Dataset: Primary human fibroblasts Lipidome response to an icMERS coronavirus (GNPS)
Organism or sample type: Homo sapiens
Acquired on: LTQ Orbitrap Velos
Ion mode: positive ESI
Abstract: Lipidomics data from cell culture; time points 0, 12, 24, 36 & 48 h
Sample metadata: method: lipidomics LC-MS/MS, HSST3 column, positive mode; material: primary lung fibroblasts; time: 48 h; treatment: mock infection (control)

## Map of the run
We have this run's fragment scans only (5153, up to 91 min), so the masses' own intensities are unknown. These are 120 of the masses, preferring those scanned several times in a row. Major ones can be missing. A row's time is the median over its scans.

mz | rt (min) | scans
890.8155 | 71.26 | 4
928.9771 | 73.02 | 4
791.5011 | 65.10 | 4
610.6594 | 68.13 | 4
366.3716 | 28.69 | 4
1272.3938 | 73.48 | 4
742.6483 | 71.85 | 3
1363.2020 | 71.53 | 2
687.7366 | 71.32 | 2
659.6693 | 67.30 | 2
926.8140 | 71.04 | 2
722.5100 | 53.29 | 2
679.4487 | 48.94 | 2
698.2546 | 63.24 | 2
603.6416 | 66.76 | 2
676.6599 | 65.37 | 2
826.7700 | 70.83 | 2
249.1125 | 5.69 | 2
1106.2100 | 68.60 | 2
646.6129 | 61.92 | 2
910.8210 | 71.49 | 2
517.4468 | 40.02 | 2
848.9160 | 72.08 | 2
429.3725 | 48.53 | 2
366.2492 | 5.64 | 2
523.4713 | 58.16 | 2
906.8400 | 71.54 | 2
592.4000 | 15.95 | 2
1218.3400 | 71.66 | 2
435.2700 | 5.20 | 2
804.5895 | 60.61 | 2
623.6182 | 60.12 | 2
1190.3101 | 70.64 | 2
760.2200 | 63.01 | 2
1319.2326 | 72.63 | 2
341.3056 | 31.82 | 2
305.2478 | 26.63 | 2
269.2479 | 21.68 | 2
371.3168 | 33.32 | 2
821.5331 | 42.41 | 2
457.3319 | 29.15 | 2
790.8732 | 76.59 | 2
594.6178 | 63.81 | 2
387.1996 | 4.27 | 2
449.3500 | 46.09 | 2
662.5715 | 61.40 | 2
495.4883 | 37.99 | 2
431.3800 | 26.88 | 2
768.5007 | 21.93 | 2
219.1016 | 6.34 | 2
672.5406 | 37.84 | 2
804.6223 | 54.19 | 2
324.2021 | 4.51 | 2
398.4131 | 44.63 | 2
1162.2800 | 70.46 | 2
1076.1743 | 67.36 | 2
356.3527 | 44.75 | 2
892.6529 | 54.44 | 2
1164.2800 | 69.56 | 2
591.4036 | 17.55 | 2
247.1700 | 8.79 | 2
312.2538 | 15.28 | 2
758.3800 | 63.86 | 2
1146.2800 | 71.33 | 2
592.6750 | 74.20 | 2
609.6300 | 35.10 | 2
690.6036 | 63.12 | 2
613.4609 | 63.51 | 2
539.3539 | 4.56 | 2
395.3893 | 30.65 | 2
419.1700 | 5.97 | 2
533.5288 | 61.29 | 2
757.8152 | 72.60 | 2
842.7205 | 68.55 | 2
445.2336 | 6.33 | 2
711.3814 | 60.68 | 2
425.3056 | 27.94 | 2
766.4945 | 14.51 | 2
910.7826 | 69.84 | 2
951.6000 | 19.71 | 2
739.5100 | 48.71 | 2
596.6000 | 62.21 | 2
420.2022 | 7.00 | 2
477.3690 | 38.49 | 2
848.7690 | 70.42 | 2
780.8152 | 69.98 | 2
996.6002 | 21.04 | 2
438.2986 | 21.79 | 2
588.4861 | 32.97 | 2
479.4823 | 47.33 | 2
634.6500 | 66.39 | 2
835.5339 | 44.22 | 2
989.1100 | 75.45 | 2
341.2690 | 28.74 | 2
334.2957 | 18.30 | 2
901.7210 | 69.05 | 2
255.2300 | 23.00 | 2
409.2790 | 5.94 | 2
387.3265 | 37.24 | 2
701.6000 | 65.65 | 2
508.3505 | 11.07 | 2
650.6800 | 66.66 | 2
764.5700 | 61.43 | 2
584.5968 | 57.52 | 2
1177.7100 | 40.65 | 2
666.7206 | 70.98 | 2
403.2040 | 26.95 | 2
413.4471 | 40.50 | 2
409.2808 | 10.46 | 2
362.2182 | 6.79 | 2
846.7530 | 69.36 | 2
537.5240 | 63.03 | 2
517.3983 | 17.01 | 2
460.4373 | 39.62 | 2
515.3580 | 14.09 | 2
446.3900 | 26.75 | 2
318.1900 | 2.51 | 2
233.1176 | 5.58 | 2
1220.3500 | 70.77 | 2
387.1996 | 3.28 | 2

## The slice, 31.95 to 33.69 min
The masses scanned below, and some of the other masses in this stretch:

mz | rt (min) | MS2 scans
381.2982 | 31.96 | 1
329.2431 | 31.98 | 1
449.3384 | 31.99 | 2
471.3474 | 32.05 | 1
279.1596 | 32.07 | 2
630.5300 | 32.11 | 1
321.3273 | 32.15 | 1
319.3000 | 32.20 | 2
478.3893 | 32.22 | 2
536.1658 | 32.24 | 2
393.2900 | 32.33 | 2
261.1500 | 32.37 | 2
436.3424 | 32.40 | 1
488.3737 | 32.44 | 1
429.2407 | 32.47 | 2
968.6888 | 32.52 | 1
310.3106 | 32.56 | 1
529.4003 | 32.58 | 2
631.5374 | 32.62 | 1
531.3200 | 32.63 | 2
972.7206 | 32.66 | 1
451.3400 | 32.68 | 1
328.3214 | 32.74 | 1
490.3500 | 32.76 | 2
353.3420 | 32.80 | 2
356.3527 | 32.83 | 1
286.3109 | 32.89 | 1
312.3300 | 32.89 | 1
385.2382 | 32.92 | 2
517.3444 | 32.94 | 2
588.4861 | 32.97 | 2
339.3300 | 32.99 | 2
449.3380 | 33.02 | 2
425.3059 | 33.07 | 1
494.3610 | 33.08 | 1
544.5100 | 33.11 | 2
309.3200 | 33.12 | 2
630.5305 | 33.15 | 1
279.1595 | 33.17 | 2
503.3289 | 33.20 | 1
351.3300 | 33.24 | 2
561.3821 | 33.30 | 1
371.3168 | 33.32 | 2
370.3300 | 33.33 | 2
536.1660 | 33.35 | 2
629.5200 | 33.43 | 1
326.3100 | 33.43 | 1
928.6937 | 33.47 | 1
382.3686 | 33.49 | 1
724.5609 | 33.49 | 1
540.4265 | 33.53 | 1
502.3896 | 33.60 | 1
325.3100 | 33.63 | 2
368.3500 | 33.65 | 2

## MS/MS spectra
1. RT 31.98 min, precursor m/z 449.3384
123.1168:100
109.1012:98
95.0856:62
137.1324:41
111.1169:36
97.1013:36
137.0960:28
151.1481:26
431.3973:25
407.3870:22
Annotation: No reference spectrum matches. Tentative formulas, best first: C26H45N2O4+ 0.15; C31H45O2+ 0.10. Low-mass fragments fit 151.1481 C11H19+, 137.1324 C10H17+, 123.1168 C9H15+, 111.1169 C8H15+, 109.1012 C8H13+, 97.1013 C7H13+, 95.0856 C7H11+.

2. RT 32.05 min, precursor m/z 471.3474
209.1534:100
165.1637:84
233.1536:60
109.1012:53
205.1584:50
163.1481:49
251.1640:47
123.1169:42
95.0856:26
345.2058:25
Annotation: Ion C30H47O4+, likely [M+H]+ of C30H46O4; structure open. Confidence 0.81.
Annotated peaks: 95.0856 C7H11+ | 109.1012 C8H13+ | 123.1169 C9H15+ | 163.1481 C12H19+ | 165.1637 C12H21+ | 205.1584 C14H21O+ | 209.1534 C13H21O2+ | 233.1536 C15H21O2+ | 251.1640 C15H23O3+ | 345.2058 C21H29O4+

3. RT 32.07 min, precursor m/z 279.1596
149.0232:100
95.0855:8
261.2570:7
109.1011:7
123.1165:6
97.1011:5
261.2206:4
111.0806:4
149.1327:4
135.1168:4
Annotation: Ion C16H23O4+, likely [M+H]+ of C16H22O4; structure open. Confidence 0.93. Likely class: Benzene and substituted derivatives.
Annotated peaks: 95.0855 C7H11+ | 97.1011 C7H13+ | 109.1011 C8H13+ | 111.0806 C7H11O+ | 123.1165 C9H15+ | 149.0232 C8H5O3+

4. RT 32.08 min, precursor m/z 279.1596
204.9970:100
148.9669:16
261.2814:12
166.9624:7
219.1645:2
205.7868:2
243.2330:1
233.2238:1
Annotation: Composition C16H23O4+; not identified further. This scan alone may not settle the call. Some main peaks are unassigned, so the spectrum may be mixed.

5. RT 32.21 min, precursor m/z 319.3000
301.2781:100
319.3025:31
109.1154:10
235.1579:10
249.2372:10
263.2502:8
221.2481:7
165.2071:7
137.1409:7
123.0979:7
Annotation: Composition C22H39O+; not identified further. This scan alone may not settle the call. Some main peaks are unassigned, so the spectrum may be mixed.

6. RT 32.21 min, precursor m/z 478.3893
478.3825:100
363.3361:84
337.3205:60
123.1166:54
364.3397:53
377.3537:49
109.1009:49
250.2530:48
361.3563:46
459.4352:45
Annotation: Best ion formula, uncertain: C29H52NO4+. This scan alone may not settle the call.

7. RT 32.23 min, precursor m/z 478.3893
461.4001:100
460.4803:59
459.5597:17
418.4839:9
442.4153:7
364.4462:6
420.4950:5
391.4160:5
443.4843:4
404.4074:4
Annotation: Best ion formula, uncertain: C29H52NO4+. Some main peaks are unassigned, so the spectrum may be mixed.

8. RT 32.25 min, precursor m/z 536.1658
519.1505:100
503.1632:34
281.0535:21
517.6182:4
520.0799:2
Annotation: Likely siloxane background ion. This scan alone may not settle the call. Confidence 0.93.

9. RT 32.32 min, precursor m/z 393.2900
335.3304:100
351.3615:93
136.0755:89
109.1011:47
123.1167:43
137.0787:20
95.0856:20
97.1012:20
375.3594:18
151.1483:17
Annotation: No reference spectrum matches. No formula scored well. Low-mass fragments fit 151.1483 C11H19+, 123.1167 C9H15+, 109.1011 C8H13+, 97.1012 C7H13+, 95.0856 C7H11+.

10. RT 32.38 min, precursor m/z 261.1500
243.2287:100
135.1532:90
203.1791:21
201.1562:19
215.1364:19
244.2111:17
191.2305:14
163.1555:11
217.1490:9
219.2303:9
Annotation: Composition C16H21O3+; not identified further. This scan alone may not settle the call. Some main peaks are unassigned, so the spectrum may be mixed.

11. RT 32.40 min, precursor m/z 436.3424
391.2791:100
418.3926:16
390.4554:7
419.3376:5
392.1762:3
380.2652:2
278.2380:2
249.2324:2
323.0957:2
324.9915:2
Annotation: Best ion formula, uncertain: C26H46NO4+. This scan alone may not settle the call. Some main peaks are unassigned, so the spectrum may be mixed.

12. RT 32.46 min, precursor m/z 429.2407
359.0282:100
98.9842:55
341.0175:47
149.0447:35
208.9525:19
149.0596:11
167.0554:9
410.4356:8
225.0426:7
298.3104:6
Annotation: Likely siloxane background ion. Confidence 0.95.

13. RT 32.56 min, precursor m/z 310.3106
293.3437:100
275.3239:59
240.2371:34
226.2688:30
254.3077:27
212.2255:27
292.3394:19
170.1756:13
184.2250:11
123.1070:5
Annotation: Best ion formula, uncertain: C20H40NO+. This scan alone may not settle the call. Some main peaks are unassigned, so the spectrum may be mixed.

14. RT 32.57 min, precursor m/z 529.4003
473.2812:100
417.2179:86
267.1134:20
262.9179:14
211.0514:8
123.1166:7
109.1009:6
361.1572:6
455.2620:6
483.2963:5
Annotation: Best ion formula, uncertain: C32H53N2O4+. This scan alone may not settle the call. Some main peaks are unassigned, so the spectrum may be mixed.

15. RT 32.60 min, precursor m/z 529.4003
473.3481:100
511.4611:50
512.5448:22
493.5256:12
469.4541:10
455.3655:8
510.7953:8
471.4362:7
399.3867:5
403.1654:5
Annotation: Best ion formula, uncertain: C32H53N2O4+. This scan alone may not settle the call. Confidence 0.77.
Annotated peaks: 455.3655 C29H47N2O2+ | 473.3481 C29H47NO4+•

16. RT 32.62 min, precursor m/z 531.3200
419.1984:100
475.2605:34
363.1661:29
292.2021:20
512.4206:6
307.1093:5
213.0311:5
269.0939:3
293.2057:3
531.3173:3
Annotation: Best ion formula, uncertain: C31H48O5P+. Confidence 0.62.
Annotated peaks: 213.0311 C9H10O4P+ | 307.1093 C16H20O4P+ | 419.1984 C23H32O5P+ | 475.2605 C27H40O5P+ | 531.3173 precursor

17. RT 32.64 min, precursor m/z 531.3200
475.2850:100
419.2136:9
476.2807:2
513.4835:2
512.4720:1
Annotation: Best ion formula, uncertain: C34H39N6+. This scan alone may not settle the call. Confidence 0.69.
Annotated peaks: 475.2850 C32H35N4+

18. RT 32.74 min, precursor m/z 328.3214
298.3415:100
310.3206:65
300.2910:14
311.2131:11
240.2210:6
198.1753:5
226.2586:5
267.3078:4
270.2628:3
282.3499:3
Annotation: Composition C20H42NO2+; not identified further.

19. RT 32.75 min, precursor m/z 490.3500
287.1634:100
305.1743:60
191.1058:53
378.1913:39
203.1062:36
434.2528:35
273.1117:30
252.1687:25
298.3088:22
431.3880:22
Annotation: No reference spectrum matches. Tentative formulas, best first: C29H48NO5+ 0.11.

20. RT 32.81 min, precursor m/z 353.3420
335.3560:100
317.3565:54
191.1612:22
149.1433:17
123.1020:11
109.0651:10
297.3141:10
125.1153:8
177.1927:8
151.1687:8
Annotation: Composition C23H45O2+; not identified further. This scan alone may not settle the call. Some main peaks are unassigned, so the spectrum may be mixed.

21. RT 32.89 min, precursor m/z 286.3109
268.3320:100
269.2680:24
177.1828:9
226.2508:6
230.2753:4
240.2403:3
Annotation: Best ion formula, uncertain: C18H40NO+. This scan alone may not settle the call.

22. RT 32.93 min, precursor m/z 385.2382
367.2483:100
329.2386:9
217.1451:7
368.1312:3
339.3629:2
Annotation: Composition C24H33O4+; not identified further. This scan alone may not settle the call. Some main peaks are unassigned, so the spectrum may be mixed.

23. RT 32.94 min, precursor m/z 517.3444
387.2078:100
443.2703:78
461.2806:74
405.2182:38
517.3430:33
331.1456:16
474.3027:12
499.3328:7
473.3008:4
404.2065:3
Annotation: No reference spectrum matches. Tentative formulas, best first: C33H45N2O3+ 0.25. Neutral losses: C4H8 to 461.2806.

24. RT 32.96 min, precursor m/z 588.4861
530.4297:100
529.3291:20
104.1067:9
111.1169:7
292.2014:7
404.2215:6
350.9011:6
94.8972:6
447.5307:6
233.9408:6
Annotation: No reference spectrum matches. No formula scored well. Low-mass fragments fit 111.1169 C8H15+, 104.1067 C5H14NO+.

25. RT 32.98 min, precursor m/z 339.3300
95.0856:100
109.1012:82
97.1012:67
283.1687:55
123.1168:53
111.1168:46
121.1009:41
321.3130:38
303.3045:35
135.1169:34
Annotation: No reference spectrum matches. No formula scored well. Low-mass fragments fit 135.1169 C10H15+, 123.1168 C9H15+, 121.1009 C9H13+, 111.1168 C8H15+, 109.1012 C8H13+, 97.1012 C7H13+, 95.0856 C7H11+.

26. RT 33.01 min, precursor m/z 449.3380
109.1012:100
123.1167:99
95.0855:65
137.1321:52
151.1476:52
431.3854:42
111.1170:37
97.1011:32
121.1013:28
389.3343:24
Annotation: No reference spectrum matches. Tentative formulas, best first: C26H45N2O4+ 0.49; C31H45O2+ 0.10. Low-mass fragments fit 151.1476 C11H19+, 137.1321 C10H17+, 123.1167 C9H15+, 121.1013 C9H13+, 111.1170 C8H15+, 109.1012 C8H13+, 97.1011 C7H13+, 95.0855 C7H11+.

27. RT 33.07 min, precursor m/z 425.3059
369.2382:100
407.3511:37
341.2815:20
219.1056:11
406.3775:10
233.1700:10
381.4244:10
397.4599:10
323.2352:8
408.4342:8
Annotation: Best ion formula, uncertain: C28H41O3+.

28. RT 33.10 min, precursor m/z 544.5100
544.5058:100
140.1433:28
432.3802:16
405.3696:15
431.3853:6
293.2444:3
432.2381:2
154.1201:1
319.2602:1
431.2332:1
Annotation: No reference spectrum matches. Tentative formulas, best first: C36H66NO2+ 0.82. The first would be C36H65NO2 as [M+H]+. Under C36H66NO2+: peaks explained: 432.3802 C28H50NO2+, 431.3853 C29H51O2+, 405.3696 C27H49O2+, 140.1433 C9H18N+.

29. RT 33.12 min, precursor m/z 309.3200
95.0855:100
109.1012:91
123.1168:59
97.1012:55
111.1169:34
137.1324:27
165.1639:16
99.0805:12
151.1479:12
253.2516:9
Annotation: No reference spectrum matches. No formula scored well. Low-mass fragments fit 109.1012 C8H13+, 97.1012 C7H13+, 95.0855 C7H11+.

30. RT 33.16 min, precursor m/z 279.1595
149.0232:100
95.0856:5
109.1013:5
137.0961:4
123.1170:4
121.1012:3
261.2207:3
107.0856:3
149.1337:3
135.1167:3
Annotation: Ion C16H23O4+, likely [M+H]+ of C16H22O4; structure open. Confidence 0.95. Likely class: Benzene and substituted derivatives.
Annotated peaks: 95.0856 C7H11+ | 109.1013 C8H13+ | 137.0961 C9H13O+ | 149.0232 C8H5O3+

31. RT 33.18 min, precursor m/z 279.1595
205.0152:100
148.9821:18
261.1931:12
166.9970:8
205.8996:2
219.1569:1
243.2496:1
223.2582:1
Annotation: Composition C16H23O4+; not identified further. This scan alone may not settle the call. Some main peaks are unassigned, so the spectrum may be mixed.

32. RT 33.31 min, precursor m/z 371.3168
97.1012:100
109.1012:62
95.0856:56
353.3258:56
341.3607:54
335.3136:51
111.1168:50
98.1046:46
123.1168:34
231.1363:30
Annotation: Best ion formula, uncertain: C22H43O4+. This scan alone may not settle the call.

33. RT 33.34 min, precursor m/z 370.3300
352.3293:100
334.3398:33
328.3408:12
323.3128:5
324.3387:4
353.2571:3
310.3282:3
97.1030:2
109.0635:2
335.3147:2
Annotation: Composition C22H44NO3+; not identified further. This scan alone may not settle the call. Some main peaks are unassigned, so the spectrum may be mixed.

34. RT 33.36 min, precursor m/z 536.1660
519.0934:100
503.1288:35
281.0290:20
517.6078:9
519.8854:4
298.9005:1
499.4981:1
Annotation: Likely siloxane background ion. This scan alone may not settle the call. Confidence 0.93.

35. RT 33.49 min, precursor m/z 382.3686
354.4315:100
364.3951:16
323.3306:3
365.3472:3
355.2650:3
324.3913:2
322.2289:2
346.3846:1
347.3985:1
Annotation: Best ion formula, uncertain: C24H48NO2+. Some main peaks are unassigned, so the spectrum may be mixed.

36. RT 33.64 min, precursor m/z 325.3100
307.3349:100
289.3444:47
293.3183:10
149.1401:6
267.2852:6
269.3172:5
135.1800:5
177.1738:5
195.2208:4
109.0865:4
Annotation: Composition C21H41O2+; not identified further. This scan alone may not settle the call.

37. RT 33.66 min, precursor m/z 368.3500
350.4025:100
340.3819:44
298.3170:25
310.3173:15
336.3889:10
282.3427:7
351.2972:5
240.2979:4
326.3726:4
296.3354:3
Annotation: Best ion formula, uncertain: C23H46NO2+. This scan alone may not settle the call. Some main peaks are unassigned, so the spectrum may be mixed.

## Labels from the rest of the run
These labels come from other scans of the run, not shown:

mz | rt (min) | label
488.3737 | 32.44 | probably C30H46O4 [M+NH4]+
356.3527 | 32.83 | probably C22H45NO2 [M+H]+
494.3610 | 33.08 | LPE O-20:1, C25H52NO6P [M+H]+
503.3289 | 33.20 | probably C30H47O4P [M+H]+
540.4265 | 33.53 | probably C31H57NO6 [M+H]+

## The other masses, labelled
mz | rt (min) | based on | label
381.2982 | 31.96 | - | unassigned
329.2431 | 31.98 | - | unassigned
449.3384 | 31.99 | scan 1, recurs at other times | unassigned (perhaps background, or a peak's tail)
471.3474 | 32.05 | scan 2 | probably C30H46O4 [M+H]+
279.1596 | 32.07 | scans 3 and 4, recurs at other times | probably C16H22O4 [M+H]+ (perhaps background, or a peak's tail)
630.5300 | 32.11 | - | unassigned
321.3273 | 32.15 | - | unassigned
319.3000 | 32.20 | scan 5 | probably C22H39O+ (the spectrum may be mixed)
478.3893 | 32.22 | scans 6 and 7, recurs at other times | tentatively C29H52NO4+ (perhaps background, or a peak's tail)
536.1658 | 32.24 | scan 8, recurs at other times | probably a siloxane background ion (perhaps background, or a peak's tail)
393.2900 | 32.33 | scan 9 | unassigned
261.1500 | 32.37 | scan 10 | probably C16H21O3+ (the spectrum may be mixed)
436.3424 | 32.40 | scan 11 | tentatively C26H46NO4+ (the spectrum may be mixed)
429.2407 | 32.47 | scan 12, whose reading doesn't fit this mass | unassigned
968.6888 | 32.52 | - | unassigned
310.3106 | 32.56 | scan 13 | tentatively C20H40NO+ (the spectrum may be mixed)
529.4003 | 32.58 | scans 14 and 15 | tentatively C32H53N2O4+ (the spectrum may be mixed)
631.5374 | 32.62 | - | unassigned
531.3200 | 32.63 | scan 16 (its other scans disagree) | tentatively C31H48O5P+
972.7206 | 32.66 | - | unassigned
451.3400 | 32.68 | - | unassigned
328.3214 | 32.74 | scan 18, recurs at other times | probably C20H42NO2+ (perhaps background, or a peak's tail)
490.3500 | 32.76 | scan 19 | unassigned
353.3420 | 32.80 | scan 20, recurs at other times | probably C23H45O2+ (the spectrum may be mixed) (perhaps background, or a peak's tail)
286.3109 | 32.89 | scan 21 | tentatively C18H40NO+
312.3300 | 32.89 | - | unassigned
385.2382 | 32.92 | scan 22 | probably C24H33O4+ (the spectrum may be mixed)
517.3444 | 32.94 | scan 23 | unassigned
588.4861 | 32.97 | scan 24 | unassigned
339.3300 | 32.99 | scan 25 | unassigned
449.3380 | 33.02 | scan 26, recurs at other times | unassigned (perhaps background, or a peak's tail)
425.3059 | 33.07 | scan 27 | tentatively C28H41O3+
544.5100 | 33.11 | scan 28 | unassigned
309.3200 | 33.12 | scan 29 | unassigned
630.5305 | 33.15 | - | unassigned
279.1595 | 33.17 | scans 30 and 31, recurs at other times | probably C16H22O4 [M+H]+ (perhaps background, or a peak's tail)
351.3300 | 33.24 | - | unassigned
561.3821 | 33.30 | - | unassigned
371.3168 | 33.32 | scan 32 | tentatively C22H43O4+
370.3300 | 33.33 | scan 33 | probably C22H44NO3+ (the spectrum may be mixed)
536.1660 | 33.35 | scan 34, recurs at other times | probably a siloxane background ion (perhaps background, or a peak's tail)
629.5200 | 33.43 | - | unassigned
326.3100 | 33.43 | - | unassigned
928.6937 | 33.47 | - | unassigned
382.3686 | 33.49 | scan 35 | tentatively C24H48NO2+ (the spectrum may be mixed)
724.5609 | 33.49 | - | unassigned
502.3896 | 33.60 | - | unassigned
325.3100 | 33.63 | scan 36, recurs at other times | probably C21H41O2+ (perhaps background, or a peak's tail)
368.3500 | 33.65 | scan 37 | tentatively C23H46NO2+ (the spectrum may be mixed)